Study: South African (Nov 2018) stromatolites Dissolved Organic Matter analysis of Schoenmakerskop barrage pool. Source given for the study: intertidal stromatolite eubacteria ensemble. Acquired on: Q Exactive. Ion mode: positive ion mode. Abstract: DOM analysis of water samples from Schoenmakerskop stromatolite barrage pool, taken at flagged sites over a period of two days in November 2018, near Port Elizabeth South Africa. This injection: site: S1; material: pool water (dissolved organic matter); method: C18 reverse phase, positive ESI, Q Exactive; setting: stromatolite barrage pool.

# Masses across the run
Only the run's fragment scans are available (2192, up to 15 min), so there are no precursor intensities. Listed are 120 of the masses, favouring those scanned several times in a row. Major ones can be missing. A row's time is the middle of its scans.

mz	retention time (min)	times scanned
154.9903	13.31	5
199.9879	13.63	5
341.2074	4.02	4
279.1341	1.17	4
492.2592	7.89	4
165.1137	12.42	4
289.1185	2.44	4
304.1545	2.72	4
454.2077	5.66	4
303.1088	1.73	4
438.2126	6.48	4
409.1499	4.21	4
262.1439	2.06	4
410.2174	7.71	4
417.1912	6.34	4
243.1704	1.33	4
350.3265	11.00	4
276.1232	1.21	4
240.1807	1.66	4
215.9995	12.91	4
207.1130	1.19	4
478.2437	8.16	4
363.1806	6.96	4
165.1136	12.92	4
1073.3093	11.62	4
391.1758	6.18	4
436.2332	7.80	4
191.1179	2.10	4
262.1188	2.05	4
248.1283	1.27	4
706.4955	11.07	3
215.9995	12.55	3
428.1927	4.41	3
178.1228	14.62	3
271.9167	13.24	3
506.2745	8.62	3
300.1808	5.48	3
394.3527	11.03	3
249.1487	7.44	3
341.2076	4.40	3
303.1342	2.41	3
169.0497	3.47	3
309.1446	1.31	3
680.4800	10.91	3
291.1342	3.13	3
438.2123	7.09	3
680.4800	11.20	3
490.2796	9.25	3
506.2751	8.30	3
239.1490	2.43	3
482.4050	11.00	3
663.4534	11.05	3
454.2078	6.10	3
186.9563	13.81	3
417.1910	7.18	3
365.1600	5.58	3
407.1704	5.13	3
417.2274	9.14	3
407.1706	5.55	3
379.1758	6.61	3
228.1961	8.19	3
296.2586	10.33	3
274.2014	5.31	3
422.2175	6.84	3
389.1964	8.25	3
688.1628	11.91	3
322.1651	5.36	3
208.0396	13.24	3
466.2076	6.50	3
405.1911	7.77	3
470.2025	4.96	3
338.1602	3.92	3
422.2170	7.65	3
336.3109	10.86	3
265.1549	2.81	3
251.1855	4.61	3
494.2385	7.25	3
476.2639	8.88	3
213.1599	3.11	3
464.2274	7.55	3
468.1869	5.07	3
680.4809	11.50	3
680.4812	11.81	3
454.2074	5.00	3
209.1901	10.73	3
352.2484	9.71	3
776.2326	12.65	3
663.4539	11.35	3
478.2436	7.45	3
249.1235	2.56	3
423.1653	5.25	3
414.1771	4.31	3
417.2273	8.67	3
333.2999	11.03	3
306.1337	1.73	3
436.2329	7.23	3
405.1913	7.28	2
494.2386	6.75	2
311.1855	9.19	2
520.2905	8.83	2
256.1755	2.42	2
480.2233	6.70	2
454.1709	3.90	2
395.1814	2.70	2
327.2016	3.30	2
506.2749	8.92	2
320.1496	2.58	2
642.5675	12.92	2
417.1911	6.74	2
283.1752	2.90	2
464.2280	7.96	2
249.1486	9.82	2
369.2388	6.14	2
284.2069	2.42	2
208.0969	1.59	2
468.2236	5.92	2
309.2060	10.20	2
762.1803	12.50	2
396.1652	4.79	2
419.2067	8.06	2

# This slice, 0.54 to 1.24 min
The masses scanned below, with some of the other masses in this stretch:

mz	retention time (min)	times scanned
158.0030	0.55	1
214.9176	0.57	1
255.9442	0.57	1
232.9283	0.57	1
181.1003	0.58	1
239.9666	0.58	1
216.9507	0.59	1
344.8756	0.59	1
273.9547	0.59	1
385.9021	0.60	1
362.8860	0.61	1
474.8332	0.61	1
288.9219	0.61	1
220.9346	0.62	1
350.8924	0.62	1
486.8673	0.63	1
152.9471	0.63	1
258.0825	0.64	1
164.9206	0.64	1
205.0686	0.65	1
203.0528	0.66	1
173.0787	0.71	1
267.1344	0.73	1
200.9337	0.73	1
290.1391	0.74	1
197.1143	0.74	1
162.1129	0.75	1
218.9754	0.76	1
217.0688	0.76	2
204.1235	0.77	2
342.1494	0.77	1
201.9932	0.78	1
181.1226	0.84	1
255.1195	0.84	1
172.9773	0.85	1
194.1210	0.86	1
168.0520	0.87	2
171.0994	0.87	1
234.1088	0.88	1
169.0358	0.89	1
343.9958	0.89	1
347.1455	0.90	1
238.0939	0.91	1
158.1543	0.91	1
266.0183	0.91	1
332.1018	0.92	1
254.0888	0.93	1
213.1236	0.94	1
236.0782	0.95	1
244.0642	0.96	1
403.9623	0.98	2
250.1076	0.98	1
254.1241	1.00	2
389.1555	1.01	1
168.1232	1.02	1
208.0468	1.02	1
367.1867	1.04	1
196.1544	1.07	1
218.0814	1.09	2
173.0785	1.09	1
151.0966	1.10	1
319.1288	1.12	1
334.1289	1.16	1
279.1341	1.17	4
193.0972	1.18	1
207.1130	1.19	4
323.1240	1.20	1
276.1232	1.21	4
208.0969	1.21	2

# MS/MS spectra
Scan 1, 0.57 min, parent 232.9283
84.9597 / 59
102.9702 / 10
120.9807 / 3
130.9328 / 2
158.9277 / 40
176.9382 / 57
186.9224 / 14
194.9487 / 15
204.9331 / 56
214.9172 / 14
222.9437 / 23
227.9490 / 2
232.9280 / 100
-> Reads as inorganic or metal-containing ion.

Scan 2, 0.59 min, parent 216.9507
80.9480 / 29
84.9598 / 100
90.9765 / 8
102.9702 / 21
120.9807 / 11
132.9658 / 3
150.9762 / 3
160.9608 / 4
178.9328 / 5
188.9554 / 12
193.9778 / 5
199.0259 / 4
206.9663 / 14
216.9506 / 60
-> Reads as inorganic or metal-containing ion.

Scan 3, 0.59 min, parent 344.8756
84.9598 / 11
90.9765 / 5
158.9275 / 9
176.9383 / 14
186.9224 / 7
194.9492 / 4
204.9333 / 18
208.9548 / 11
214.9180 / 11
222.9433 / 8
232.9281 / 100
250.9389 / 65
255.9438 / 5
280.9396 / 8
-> Reads as inorganic or metal-containing ion.

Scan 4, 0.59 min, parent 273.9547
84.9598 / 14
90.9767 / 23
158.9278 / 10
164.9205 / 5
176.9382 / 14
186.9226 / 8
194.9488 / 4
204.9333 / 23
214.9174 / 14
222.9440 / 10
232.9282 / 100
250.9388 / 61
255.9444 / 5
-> Reads as inorganic or metal-containing ion.

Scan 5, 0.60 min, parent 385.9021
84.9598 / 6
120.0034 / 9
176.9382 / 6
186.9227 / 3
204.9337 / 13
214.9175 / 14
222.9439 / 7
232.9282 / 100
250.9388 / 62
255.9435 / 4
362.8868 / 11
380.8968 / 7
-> Reads as inorganic or metal-containing ion.

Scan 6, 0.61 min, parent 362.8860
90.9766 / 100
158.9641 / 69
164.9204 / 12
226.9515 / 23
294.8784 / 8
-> Reads as inorganic or metal-containing ion.

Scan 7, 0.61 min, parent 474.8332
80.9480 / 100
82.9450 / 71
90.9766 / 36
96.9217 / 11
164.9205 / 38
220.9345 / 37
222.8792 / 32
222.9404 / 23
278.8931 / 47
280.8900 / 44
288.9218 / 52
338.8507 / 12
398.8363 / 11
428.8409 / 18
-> Reads as inorganic or metal-containing ion.

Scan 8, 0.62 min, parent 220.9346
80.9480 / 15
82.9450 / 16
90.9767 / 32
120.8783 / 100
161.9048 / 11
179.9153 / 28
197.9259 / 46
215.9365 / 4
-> Reads as inorganic or metal-containing ion.

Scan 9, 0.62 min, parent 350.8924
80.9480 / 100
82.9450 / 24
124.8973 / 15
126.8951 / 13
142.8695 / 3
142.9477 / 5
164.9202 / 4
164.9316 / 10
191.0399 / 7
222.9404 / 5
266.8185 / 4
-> Reads as inorganic or metal-containing ion.

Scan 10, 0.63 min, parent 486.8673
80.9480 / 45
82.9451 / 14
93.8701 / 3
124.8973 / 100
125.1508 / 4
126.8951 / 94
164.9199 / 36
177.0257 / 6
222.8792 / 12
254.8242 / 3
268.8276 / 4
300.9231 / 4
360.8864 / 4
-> Reads as inorganic or metal-containing ion.

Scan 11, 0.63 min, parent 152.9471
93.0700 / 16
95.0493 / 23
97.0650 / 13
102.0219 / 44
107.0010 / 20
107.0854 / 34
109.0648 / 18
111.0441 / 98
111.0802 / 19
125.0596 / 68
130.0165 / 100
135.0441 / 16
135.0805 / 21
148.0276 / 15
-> Unassigned.

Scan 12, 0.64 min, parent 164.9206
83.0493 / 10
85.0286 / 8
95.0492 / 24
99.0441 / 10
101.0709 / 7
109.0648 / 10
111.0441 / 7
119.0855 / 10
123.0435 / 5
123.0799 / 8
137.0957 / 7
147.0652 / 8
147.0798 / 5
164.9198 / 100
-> No annotation.

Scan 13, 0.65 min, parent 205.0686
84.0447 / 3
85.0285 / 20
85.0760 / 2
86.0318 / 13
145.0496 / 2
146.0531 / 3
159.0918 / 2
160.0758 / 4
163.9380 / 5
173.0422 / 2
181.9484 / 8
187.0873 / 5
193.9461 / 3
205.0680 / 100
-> Ion formula probably C6H14NaO6+. This scan alone may not settle the call.

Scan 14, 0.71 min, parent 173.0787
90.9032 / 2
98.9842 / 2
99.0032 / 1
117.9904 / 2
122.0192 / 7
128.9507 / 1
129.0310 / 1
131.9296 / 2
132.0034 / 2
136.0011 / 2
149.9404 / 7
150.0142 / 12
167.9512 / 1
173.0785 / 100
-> Ion formula probably C6H14NaO4+. This spectrum alone may not be enough to confirm it.

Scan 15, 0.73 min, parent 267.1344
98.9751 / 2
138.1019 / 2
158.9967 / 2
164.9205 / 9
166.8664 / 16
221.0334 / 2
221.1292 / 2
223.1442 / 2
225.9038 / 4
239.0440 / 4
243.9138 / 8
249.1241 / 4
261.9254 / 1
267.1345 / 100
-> Ion formula probably C13H19N2O4+. This ion alone may not settle the call.

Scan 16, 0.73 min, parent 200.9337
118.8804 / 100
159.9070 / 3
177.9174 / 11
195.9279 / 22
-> Reads as inorganic or metal-containing ion.

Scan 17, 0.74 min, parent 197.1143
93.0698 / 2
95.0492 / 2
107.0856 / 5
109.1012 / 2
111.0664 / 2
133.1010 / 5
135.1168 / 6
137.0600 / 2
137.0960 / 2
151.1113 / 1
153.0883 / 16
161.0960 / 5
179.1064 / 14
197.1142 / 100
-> Ion formula probably C7H13N6O+. This spectrum alone may not be enough to confirm it.

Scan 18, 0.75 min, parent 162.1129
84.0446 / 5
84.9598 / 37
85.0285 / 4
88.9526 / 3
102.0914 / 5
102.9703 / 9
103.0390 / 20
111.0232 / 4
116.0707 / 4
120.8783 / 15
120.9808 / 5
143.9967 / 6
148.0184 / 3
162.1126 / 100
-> Ion formula probably C7H16NO3+.

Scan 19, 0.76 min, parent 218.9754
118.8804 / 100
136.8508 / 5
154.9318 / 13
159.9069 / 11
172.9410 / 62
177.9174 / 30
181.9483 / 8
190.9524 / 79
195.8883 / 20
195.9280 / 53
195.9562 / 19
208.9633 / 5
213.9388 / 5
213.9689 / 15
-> Reads as inorganic or metal-containing ion.

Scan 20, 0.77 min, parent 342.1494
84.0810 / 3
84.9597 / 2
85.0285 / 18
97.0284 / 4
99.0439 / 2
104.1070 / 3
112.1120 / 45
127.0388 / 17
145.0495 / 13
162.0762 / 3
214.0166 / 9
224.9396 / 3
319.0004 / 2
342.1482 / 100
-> Low-mass fragments fit 162.0762 C6H12NO4+, 145.0495 C6H9O4+, 127.0388 C6H7O3+, 112.1120 C7H14N+, 104.1070 C5H14NO+, 97.0284 C5H5O2+, 85.0285 C4H5O2+, 84.0810 C5H10N+. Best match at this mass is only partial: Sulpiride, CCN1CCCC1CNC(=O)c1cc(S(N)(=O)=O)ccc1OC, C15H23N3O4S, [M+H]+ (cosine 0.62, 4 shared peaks).

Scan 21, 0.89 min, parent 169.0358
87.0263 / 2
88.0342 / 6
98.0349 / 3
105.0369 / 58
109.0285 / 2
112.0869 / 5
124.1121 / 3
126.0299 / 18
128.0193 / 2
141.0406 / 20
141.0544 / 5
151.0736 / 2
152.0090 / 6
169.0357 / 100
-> The ion is C5H5N4O3+.

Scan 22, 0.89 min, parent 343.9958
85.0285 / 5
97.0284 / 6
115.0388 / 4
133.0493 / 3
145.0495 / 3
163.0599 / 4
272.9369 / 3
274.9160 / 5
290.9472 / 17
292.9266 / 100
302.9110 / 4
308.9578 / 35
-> Reads as inorganic or metal-containing ion.

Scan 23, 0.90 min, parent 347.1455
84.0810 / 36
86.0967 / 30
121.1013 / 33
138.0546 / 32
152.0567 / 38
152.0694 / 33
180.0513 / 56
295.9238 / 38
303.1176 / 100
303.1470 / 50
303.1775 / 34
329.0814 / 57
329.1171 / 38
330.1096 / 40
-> The ion is C14H23N2O8+. This scan alone may not settle the call.

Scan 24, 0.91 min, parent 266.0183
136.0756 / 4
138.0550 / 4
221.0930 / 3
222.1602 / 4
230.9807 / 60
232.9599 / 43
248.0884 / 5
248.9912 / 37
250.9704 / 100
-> Reads as inorganic or metal-containing ion.

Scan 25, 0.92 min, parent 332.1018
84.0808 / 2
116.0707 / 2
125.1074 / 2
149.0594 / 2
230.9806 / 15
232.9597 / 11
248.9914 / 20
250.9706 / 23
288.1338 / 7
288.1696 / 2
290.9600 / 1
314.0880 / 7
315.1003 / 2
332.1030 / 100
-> Low-mass fragments fit 125.1074 C7H13N2+, 116.0707 C5H10NO2+, 84.0808 C5H10N+.

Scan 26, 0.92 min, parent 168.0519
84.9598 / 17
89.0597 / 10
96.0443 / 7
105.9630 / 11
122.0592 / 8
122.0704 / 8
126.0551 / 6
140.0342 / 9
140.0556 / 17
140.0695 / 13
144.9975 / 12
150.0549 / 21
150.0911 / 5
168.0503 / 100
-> The ion is C5H6N5O2+. This scan alone may not settle the call.

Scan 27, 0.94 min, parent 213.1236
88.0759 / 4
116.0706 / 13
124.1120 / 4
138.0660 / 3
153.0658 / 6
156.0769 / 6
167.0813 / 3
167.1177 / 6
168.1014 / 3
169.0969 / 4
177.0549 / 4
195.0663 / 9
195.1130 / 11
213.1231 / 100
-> C10H17N2O3+; most likely C10H16N2O3 as [M+H]+. No structure assigned. Class: Carboxylic acids and derivatives.
Peak assignments:
88.0759 C4H10NO+
116.0706 C5H10NO2+
124.1120 C8H14N+
153.0658 C7H9N2O2+
167.0813 C8H11N2O2+
167.1177 C9H15N2O+
168.1014 C9H14NO2+
169.0969 C8H13N2O2+
195.1130 C10H15N2O2+
213.1231 precursor
Structure candidates for C10H16N2O3 [M+H]+, most likely first:
0.24 Pro-Pro, O=C(O)C1CCCN1C(=O)C1CCCN1
0.76 not listed

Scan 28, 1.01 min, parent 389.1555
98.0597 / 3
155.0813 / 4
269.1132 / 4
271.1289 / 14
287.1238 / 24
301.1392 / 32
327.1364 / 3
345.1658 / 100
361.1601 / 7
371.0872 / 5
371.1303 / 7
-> Ion formula probably C16H25N2O9+.
Peak assignments:
155.0813 C7H11N2O2+
269.1132 C12H17N2O5+
271.1289 C12H19N2O5+
287.1238 C12H19N2O6+
301.1392 C13H21N2O6+
345.1658 C15H25N2O7+
361.1601 C15H25N2O8+

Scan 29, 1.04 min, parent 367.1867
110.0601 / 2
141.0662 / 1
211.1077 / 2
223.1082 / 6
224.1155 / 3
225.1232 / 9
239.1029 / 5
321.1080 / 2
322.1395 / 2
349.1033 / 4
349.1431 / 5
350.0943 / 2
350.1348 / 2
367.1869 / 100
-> Low-mass fragments fit 141.0662 C6H9N2O2+, 110.0601 C6H8NO+.

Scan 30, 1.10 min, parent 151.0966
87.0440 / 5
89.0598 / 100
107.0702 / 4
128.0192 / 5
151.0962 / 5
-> [M+H]+ of C6H14O4, probably Triethylene glycol, OCCOCCOCCO. Class: Organooxygen compounds.
Peak assignments:
87.0440 C4H7O2+
89.0598 C4H9O2+ (piece *CCOCCO)
107.0702 C4H11O3+
151.0962 precursor
Structure candidates for C6H14O4 [M+H]+, most likely first:
0.79 Triethylene glycol, OCCOCCOCCO
0.21 not listed

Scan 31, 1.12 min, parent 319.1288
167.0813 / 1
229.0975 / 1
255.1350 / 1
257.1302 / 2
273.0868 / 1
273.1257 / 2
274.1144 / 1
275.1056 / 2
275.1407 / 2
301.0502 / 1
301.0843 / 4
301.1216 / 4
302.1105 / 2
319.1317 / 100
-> Mass differences fit C2H6O to 273.0868. Low-mass fragments fit 167.0813 C8H11N2O2+.

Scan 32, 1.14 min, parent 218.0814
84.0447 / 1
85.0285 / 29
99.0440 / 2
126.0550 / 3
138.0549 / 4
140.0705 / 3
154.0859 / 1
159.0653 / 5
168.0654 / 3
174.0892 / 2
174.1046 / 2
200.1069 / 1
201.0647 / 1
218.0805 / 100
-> The ion is C12H12NO3+. This scan alone may not settle the call.
Peak assignments:
84.0447 C4H6NO+
85.0285 C4H5O2+
99.0440 C5H7O2+
126.0550 C6H8NO2+
138.0549 C7H8NO2+
168.0654 C8H10NO3+
218.0805 precursor

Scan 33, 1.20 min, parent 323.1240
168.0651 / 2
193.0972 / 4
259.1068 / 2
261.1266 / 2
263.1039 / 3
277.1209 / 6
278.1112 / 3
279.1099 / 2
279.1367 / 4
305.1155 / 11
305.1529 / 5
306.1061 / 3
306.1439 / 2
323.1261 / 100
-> Mass differences fit CH2O2 + H2O to 259.1068. Low-mass fragments fit 168.0651 C8H10NO3+.

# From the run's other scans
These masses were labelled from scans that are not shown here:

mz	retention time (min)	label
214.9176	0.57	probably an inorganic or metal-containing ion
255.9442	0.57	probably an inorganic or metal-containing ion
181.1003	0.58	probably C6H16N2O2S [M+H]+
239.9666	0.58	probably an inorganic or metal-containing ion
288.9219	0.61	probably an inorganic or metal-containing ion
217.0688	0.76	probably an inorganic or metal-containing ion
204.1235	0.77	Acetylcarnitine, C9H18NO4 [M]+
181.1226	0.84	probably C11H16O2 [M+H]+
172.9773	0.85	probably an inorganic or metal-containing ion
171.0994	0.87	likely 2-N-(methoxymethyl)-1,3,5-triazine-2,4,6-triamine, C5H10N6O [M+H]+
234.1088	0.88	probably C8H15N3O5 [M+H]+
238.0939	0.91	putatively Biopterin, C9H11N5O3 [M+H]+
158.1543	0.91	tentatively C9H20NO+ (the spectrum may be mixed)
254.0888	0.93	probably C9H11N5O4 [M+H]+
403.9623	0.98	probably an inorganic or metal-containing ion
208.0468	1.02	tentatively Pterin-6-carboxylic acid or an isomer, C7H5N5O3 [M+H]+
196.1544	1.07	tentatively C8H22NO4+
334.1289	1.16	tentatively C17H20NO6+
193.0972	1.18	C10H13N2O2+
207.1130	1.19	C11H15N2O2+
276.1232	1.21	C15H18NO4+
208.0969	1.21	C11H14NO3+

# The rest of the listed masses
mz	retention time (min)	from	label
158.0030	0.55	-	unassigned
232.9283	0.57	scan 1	probably an inorganic or metal-containing ion
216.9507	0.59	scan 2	probably an inorganic or metal-containing ion
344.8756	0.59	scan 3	probably an inorganic or metal-containing ion
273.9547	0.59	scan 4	probably an inorganic or metal-containing ion
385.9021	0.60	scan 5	probably an inorganic or metal-containing ion
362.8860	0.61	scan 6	probably an inorganic or metal-containing ion
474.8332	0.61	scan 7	probably an inorganic or metal-containing ion
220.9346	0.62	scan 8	probably an inorganic or metal-containing ion
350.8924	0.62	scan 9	probably an inorganic or metal-containing ion
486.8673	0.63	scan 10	probably an inorganic or metal-containing ion
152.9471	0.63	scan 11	unassigned
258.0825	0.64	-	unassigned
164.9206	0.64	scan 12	unassigned
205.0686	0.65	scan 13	tentatively C6H14NaO6+
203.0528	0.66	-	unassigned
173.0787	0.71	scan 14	tentatively C6H14NaO4+
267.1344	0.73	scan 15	tentatively C13H19N2O4+
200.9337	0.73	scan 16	probably an inorganic or metal-containing ion
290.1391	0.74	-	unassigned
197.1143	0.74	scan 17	tentatively C7H13N6O+
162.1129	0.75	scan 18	tentatively C7H16NO3+
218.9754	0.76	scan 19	probably an inorganic or metal-containing ion
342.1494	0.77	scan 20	unassigned
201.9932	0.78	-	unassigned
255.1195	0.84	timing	probably [M+NH4]+ of the molecule that gives 238.0939 (putatively Biopterin)
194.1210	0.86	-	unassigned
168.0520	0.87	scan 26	probably C5H6N5O2+
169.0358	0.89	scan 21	probably C5H5N4O3+
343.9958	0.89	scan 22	probably an inorganic or metal-containing ion
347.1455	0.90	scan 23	probably C14H23N2O8+
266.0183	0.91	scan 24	probably an inorganic or metal-containing ion
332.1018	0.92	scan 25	unassigned
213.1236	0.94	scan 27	probably C10H16N2O3 [M+H]+
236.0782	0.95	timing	probably [M+H-H2O]+ of the molecule that gives 254.0888 (C9H11N5O4)
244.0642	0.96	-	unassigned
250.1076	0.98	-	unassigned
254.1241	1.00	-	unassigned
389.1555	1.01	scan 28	tentatively C16H25N2O9+
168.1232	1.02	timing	probably [M+NH4]+ of the molecule that gives 151.0966 (likely Triethylene glycol), usually a lab contaminant
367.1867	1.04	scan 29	unassigned
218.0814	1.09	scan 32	probably C12H12NO3+
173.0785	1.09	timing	probably [M+Na]+ of the molecule that gives 151.0966 (likely Triethylene glycol), usually a lab contaminant
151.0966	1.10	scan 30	likely Triethylene glycol, C6H14O4 [M+H]+, usually a lab contaminant
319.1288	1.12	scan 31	unassigned
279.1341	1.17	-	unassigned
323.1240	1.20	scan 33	unassigned

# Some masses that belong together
- At 0.91 min, 2 masses probably come from one molecule, putatively Biopterin (C9H11N5O3): 238.0939 [M+H]+ and 255.1195 [M+NH4]+.
- At 0.93 min, 2 masses probably come from one molecule, C9H11N5O4: 254.0888 [M+H]+ and 236.0782 [M+H-H2O]+.
- At 1.10 min, 3 masses probably come from one molecule, likely Triethylene glycol (C6H14O4), usually a lab contaminant: 151.0966 [M+H]+, 173.0785 [M+Na]+ and 168.1232 [M+NH4]+.